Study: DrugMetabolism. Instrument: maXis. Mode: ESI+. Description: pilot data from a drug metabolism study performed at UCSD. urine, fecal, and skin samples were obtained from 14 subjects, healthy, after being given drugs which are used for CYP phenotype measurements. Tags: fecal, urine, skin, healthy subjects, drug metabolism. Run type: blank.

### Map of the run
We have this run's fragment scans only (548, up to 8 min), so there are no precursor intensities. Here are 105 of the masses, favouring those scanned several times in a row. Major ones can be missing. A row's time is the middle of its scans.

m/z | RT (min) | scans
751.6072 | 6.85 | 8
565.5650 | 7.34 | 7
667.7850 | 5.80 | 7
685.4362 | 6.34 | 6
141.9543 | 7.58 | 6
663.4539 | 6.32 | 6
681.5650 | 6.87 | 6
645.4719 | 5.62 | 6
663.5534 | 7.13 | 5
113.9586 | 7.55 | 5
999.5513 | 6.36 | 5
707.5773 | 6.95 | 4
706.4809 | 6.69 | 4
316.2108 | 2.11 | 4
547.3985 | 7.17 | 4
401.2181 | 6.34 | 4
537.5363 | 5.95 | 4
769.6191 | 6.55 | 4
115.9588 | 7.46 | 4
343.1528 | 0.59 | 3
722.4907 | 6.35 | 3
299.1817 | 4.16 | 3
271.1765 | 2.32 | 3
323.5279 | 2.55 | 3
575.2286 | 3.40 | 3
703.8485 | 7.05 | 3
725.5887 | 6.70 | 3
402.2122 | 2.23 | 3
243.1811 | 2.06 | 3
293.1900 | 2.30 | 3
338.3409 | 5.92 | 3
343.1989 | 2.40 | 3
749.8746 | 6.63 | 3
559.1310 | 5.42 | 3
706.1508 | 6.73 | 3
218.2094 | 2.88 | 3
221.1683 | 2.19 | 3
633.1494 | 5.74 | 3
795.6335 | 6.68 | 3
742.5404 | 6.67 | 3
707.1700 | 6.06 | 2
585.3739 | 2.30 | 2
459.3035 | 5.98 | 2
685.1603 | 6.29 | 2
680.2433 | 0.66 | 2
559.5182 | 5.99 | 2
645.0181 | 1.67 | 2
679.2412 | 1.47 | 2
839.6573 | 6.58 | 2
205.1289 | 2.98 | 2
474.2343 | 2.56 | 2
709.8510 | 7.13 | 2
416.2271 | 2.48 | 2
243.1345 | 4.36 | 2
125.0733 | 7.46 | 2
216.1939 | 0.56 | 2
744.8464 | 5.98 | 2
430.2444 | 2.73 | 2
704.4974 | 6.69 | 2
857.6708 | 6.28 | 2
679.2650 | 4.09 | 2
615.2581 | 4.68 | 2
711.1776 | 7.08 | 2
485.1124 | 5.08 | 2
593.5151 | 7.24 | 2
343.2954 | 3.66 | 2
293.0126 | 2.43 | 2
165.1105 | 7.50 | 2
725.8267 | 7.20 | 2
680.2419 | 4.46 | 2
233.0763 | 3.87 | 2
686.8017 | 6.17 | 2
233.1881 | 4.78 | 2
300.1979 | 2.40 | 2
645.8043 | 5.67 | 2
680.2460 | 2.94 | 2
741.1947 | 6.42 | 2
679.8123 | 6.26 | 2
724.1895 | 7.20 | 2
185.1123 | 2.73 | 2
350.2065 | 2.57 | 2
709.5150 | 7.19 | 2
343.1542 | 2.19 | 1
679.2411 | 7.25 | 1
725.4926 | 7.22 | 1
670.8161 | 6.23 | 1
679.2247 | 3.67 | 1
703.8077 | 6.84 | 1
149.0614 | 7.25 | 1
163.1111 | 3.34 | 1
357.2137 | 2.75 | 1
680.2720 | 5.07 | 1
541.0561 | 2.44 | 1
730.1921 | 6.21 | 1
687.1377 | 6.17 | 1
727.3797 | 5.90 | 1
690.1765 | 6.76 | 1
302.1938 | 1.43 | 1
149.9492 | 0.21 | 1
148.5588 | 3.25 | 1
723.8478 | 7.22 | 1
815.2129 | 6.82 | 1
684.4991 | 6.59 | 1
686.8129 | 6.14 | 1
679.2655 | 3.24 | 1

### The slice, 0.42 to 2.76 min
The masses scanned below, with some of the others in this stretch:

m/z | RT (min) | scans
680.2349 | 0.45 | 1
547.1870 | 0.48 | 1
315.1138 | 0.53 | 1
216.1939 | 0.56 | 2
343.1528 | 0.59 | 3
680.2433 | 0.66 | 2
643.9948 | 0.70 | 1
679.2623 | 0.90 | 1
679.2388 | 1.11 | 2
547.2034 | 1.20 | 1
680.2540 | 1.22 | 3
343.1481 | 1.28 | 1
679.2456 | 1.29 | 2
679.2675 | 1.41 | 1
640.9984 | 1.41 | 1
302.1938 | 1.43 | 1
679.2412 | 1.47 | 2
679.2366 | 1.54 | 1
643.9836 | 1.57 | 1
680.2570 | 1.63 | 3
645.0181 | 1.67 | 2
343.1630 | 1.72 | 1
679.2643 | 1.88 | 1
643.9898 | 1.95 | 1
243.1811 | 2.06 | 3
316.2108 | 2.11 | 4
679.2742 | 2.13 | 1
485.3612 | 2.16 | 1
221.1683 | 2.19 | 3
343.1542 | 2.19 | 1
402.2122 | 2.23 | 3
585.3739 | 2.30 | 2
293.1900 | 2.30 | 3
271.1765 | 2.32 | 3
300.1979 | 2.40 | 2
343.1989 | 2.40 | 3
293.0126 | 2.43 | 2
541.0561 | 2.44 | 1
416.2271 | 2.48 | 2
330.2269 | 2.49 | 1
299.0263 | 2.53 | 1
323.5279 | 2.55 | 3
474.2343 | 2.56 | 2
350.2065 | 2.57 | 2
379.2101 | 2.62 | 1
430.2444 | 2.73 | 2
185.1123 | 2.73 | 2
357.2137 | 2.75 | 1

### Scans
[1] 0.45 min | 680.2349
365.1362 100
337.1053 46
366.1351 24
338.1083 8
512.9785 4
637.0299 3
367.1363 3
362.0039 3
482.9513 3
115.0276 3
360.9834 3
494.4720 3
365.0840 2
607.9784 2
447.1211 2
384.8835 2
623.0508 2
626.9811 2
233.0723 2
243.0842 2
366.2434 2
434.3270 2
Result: Ranked ion formulas (unconfirmed): C28H42NO18+, score 0.11.

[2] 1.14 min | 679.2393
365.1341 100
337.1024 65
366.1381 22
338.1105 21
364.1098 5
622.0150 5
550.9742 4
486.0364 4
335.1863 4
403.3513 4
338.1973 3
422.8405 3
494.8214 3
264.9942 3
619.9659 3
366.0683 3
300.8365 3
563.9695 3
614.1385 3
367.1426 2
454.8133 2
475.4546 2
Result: Ranked ion formulas (unconfirmed): C36H39O13+, score 0.24.

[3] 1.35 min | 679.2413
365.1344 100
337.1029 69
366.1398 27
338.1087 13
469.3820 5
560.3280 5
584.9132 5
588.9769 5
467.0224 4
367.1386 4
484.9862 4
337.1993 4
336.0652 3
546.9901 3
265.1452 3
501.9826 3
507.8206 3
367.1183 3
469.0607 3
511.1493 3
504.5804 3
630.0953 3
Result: Best ion formula, uncertain: C35H35N8O5S+. A better scan would help confirm this. Confidence 0.64.
Candidates for C35H34N8O5S [M+H]+, with the chance of each: [C-]#[N+]C(=Cc1cc2c(s1)-c1ccc(N(C)CCOC(=O)NCc3ccc(COc4nc(N)nc5nc[nH]c45)cc3)cc1C2(C)C)C(=O)OC: 9%; COC(=O)C(C#N)=Cc1cc2c(s1)-c1ccc(N(C)CCOC(=O)NCc3ccc(COc4nc(N)nc5nc[nH]c45)cc3)cc1C2(C)C: 4%; other: 87%

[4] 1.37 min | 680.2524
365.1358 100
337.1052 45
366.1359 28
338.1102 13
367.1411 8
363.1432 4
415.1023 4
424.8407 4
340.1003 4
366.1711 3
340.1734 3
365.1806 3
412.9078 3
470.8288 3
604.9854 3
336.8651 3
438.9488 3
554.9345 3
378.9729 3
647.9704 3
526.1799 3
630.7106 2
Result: Ranked ion formulas (unconfirmed): C32H42NO15+, score 0.14.

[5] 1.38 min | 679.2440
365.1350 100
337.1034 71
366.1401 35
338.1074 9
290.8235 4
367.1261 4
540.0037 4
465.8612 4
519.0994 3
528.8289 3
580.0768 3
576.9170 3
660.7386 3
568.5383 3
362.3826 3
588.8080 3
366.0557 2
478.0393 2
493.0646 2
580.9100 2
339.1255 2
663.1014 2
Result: Best ion formula, uncertain: C35H35N8O5S+. A better scan would help confirm this. Confidence 0.70.
Candidates for C35H34N8O5S [M+H]+, with the chance of each: [C-]#[N+]C(=Cc1cc2c(s1)-c1ccc(N(C)CCOC(=O)NCc3ccc(COc4nc(N)nc5nc[nH]c45)cc3)cc1C2(C)C)C(=O)OC: 10%; COC(=O)C(C#N)=Cc1cc2c(s1)-c1ccc(N(C)CCOC(=O)NCc3ccc(COc4nc(N)nc5nc[nH]c45)cc3)cc1C2(C)C: 4%; other: 86%

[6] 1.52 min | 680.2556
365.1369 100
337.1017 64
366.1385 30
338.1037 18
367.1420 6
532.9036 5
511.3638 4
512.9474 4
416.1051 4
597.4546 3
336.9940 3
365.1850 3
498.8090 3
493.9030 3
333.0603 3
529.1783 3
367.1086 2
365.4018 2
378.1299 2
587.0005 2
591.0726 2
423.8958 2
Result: Ranked ion formulas (unconfirmed): C32H42NO15+, score 0.18.

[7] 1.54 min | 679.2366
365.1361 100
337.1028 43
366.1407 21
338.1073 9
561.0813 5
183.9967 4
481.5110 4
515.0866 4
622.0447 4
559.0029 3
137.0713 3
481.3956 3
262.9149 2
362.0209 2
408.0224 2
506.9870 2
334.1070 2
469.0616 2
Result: Best ion formula, uncertain: C35H35N8O5S+. A better scan would help confirm this. Confidence 0.54.
Candidates for C35H34N8O5S [M+H]+, with the chance of each: [C-]#[N+]C(=Cc1cc2c(s1)-c1ccc(N(C)CCOC(=O)NCc3ccc(COc4nc(N)nc5nc[nH]c45)cc3)cc1C2(C)C)C(=O)OC: 7%; COC(=O)C(C#N)=Cc1cc2c(s1)-c1ccc(N(C)CCOC(=O)NCc3ccc(COc4nc(N)nc5nc[nH]c45)cc3)cc1C2(C)C: 3%; other: 90%

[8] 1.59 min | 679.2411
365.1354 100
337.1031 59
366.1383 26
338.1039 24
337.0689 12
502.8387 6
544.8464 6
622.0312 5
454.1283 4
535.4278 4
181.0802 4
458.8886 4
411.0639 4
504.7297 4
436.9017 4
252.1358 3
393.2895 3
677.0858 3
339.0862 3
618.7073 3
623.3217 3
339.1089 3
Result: Best ion formula, uncertain: C35H35N8O5S+. A better scan would help confirm this. Confidence 0.64.
Candidates for C35H34N8O5S [M+H]+, with the chance of each: [C-]#[N+]C(=Cc1cc2c(s1)-c1ccc(N(C)CCOC(=O)NCc3ccc(COc4nc(N)nc5nc[nH]c45)cc3)cc1C2(C)C)C(=O)OC: 9%; COC(=O)C(C#N)=Cc1cc2c(s1)-c1ccc(N(C)CCOC(=O)NCc3ccc(COc4nc(N)nc5nc[nH]c45)cc3)cc1C2(C)C: 4%; other: 87%

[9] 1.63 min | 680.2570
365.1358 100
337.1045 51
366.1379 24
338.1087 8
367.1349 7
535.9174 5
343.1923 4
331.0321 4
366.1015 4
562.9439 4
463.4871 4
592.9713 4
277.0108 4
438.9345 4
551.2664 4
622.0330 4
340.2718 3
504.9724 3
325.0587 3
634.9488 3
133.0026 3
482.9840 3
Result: Ranked ion formulas (unconfirmed): C32H42NO15+, score 0.13.

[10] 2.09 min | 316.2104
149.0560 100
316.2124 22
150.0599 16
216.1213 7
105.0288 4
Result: Best ion formula, uncertain: C16H30NO5+. A better scan would help confirm this. Some main peaks are unassigned, so the spectrum may be mixed.

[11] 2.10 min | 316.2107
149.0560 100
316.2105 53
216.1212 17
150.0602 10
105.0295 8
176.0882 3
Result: Best ion formula, uncertain: C16H30NO5+. A better scan would help confirm this. Some main peaks are unassigned, so the spectrum may be mixed.

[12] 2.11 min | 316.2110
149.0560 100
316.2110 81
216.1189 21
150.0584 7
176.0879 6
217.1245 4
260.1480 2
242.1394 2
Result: Ion formula C16H30NO5+; adduct and structure open. A better scan would help confirm this. Some main peaks are unassigned, so the spectrum may be mixed.

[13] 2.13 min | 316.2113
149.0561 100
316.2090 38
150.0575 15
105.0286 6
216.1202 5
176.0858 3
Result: Ion formula C16H30NO5+; adduct and structure open. A better scan would help confirm this. Some main peaks are unassigned, so the spectrum may be mixed.

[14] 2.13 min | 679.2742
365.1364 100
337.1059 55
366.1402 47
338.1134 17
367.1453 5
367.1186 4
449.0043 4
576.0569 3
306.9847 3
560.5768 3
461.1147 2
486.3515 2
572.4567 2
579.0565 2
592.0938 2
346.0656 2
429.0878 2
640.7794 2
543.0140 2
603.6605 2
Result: Ranked ion formulas (unconfirmed): C30H47O17+, score 0.11.

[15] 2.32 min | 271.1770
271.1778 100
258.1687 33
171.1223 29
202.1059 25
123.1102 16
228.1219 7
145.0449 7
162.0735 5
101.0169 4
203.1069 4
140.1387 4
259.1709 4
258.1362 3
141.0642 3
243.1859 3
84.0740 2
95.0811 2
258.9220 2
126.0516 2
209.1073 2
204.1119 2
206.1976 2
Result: Ranked ion formulas (unconfirmed): C12H23N4O3+, score 0.10.

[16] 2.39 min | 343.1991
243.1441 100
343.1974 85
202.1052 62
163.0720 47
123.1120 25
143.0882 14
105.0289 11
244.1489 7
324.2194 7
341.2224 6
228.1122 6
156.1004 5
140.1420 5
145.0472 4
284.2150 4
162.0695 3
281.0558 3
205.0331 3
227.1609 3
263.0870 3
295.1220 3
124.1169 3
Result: Best ion formula, uncertain: C18H28N2NaO3+. Confidence 0.58.
Candidates for C18H28N2O3 [M+Na]+, with the chance of each: CC(C)CC(NC(=O)OC(C)(C)C)C(=O)NCc1ccccc1: 43%; other: 57%
Peak formulas, by exact mass: 105.0289 C2H5N2O3+; 140.1420 C9H18N+; 163.0720 C8H12NaO2+; 243.1441 C13H20N2NaO+; 343.1974 precursor

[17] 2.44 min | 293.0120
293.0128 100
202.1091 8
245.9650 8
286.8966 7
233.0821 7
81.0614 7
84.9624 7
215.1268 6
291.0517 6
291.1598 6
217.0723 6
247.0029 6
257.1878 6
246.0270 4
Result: Ion formula C9H10N4NaO2S2+; adduct and structure open. This ion alone may not settle the call.

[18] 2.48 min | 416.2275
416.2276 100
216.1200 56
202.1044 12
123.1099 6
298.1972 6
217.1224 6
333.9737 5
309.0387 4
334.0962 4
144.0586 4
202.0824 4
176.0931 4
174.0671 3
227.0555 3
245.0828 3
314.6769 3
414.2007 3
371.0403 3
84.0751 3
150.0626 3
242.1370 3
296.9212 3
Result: C20H34NO8+; most likely C20H33NO8 as [M+H]+. No structure assigned. A better scan would help confirm this. Confidence 0.91.
Candidates for C20H33NO8 [M+H]+, with the chance of each: COC(=O)CCC(=O)OCCN1C(C)(C)CC(OC(=O)CCC(=O)O)CC1(C)C (in silico): 16%; other: 84%
Peak formulas, by exact mass: 202.1044 C9H16NO4+; 216.1200 C10H18NO4+; 227.0555 C10H11O6+; 242.1370 C12H20NO4+; 298.1972 C16H28NO4+; 416.2276 precursor

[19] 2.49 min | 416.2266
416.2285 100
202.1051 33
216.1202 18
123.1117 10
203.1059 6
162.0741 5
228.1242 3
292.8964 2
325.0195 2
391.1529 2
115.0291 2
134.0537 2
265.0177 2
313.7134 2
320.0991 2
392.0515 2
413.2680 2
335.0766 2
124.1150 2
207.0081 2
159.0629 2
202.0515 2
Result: C20H34NO8+; most likely C20H33NO8 as [M+H]+. No structure assigned. A better scan would help confirm this. Confidence 0.87.
Candidates for C20H33NO8 [M+H]+, with the chance of each: COC(=O)CCC(=O)OC1CC(C)(C)N(CCOC(=O)CCC(=O)O)C(C)(C)C1 (in silico): 17%; other: 83%
Peak formulas, by exact mass: 159.0629 C7H11O4+; 162.0741 C6H12NO4+; 202.1051 C9H16NO4+; 216.1202 C10H18NO4+; 228.1242 C11H18NO4+; 416.2285 precursor

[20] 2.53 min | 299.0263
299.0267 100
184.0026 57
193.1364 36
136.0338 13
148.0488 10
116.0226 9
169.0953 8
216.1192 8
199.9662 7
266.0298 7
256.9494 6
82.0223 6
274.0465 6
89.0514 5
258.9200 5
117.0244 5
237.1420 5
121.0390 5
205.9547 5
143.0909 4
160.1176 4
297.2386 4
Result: C10H11N4O3S2+; most likely C10H10N4O3S2 as [M+H]+. No structure assigned. A better scan would help confirm this. Confidence 0.74.
Peak formulas, by exact mass: 121.0390 C6H5N2O+; 148.0488 C7H6N3O+; 299.0267 precursor

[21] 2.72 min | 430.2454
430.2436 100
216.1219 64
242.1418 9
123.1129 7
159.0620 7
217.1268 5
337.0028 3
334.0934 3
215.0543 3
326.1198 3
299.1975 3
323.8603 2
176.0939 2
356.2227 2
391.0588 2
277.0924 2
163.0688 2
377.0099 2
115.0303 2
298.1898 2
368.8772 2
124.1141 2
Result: Tentatively COC(=O)CCC(=O)OCCN1C(C)(C)CC(OC(=O)CCC(=O)OC)CC1(C)C (C21H35NO8, [M+H]+). Confidence 0.62. Likely class: Carboxylic acids and derivatives. A better scan would help confirm this.
Candidates for C21H35NO8 [M+H]+, with the chance of each: COC(=O)CCC(=O)OCCN1C(C)(C)CC(OC(=O)CCC(=O)OC)CC1(C)C: 62%; other: 38%
Peak formulas, by exact mass: 215.0543 C9H11O6+; 216.1219 C10H18NO4+; 430.2436 precursor

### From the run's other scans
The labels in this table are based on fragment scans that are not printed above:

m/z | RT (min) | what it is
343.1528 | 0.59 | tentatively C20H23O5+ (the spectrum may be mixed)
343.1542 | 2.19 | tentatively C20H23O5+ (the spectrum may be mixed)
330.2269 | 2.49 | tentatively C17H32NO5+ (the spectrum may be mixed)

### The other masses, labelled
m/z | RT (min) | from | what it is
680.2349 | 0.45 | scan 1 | unknown
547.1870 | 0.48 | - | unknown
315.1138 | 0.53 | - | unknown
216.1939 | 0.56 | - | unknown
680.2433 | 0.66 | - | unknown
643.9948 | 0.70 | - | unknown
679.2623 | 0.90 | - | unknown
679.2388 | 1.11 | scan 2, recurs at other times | unknown (perhaps background, or a peak's tail)
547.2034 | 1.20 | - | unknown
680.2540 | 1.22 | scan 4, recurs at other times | unknown (perhaps background, or a peak's tail)
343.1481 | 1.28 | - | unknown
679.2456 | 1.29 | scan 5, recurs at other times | tentatively C35H35N8O5S+ (perhaps background, or a peak's tail)
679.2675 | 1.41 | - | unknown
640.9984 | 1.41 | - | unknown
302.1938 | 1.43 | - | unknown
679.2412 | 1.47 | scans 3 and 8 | tentatively C35H35N8O5S+
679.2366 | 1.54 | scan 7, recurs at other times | tentatively C35H35N8O5S+ (perhaps background, or a peak's tail)
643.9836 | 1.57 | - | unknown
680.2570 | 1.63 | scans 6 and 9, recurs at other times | unknown (perhaps background, or a peak's tail)
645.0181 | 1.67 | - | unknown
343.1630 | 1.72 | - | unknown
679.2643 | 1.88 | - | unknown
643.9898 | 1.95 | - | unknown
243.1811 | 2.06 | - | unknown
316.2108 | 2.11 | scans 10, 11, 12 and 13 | tentatively C16H30NO5+ (the spectrum may be mixed)
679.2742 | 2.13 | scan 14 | unknown
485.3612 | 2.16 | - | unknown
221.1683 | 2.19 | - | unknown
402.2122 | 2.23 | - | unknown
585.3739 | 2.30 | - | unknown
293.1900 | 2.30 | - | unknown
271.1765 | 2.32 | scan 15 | unknown
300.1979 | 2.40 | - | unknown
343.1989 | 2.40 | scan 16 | tentatively C18H28N2NaO3+
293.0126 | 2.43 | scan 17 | probably C9H10N4NaO2S2+
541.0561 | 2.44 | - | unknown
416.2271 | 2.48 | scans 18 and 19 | probably C20H33NO8 [M+H]+
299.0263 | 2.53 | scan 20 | probably C10H10N4O3S2 [M+H]+
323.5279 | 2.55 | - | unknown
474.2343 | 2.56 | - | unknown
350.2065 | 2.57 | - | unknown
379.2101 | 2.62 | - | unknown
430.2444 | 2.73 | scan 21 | tentatively COC(=O)CCC(=O)OCCN1C(C)(C)CC(OC(=O)CCC(=O)OC)CC1(C)C, C21H35NO8 [M+H]+, usually a lab contaminant
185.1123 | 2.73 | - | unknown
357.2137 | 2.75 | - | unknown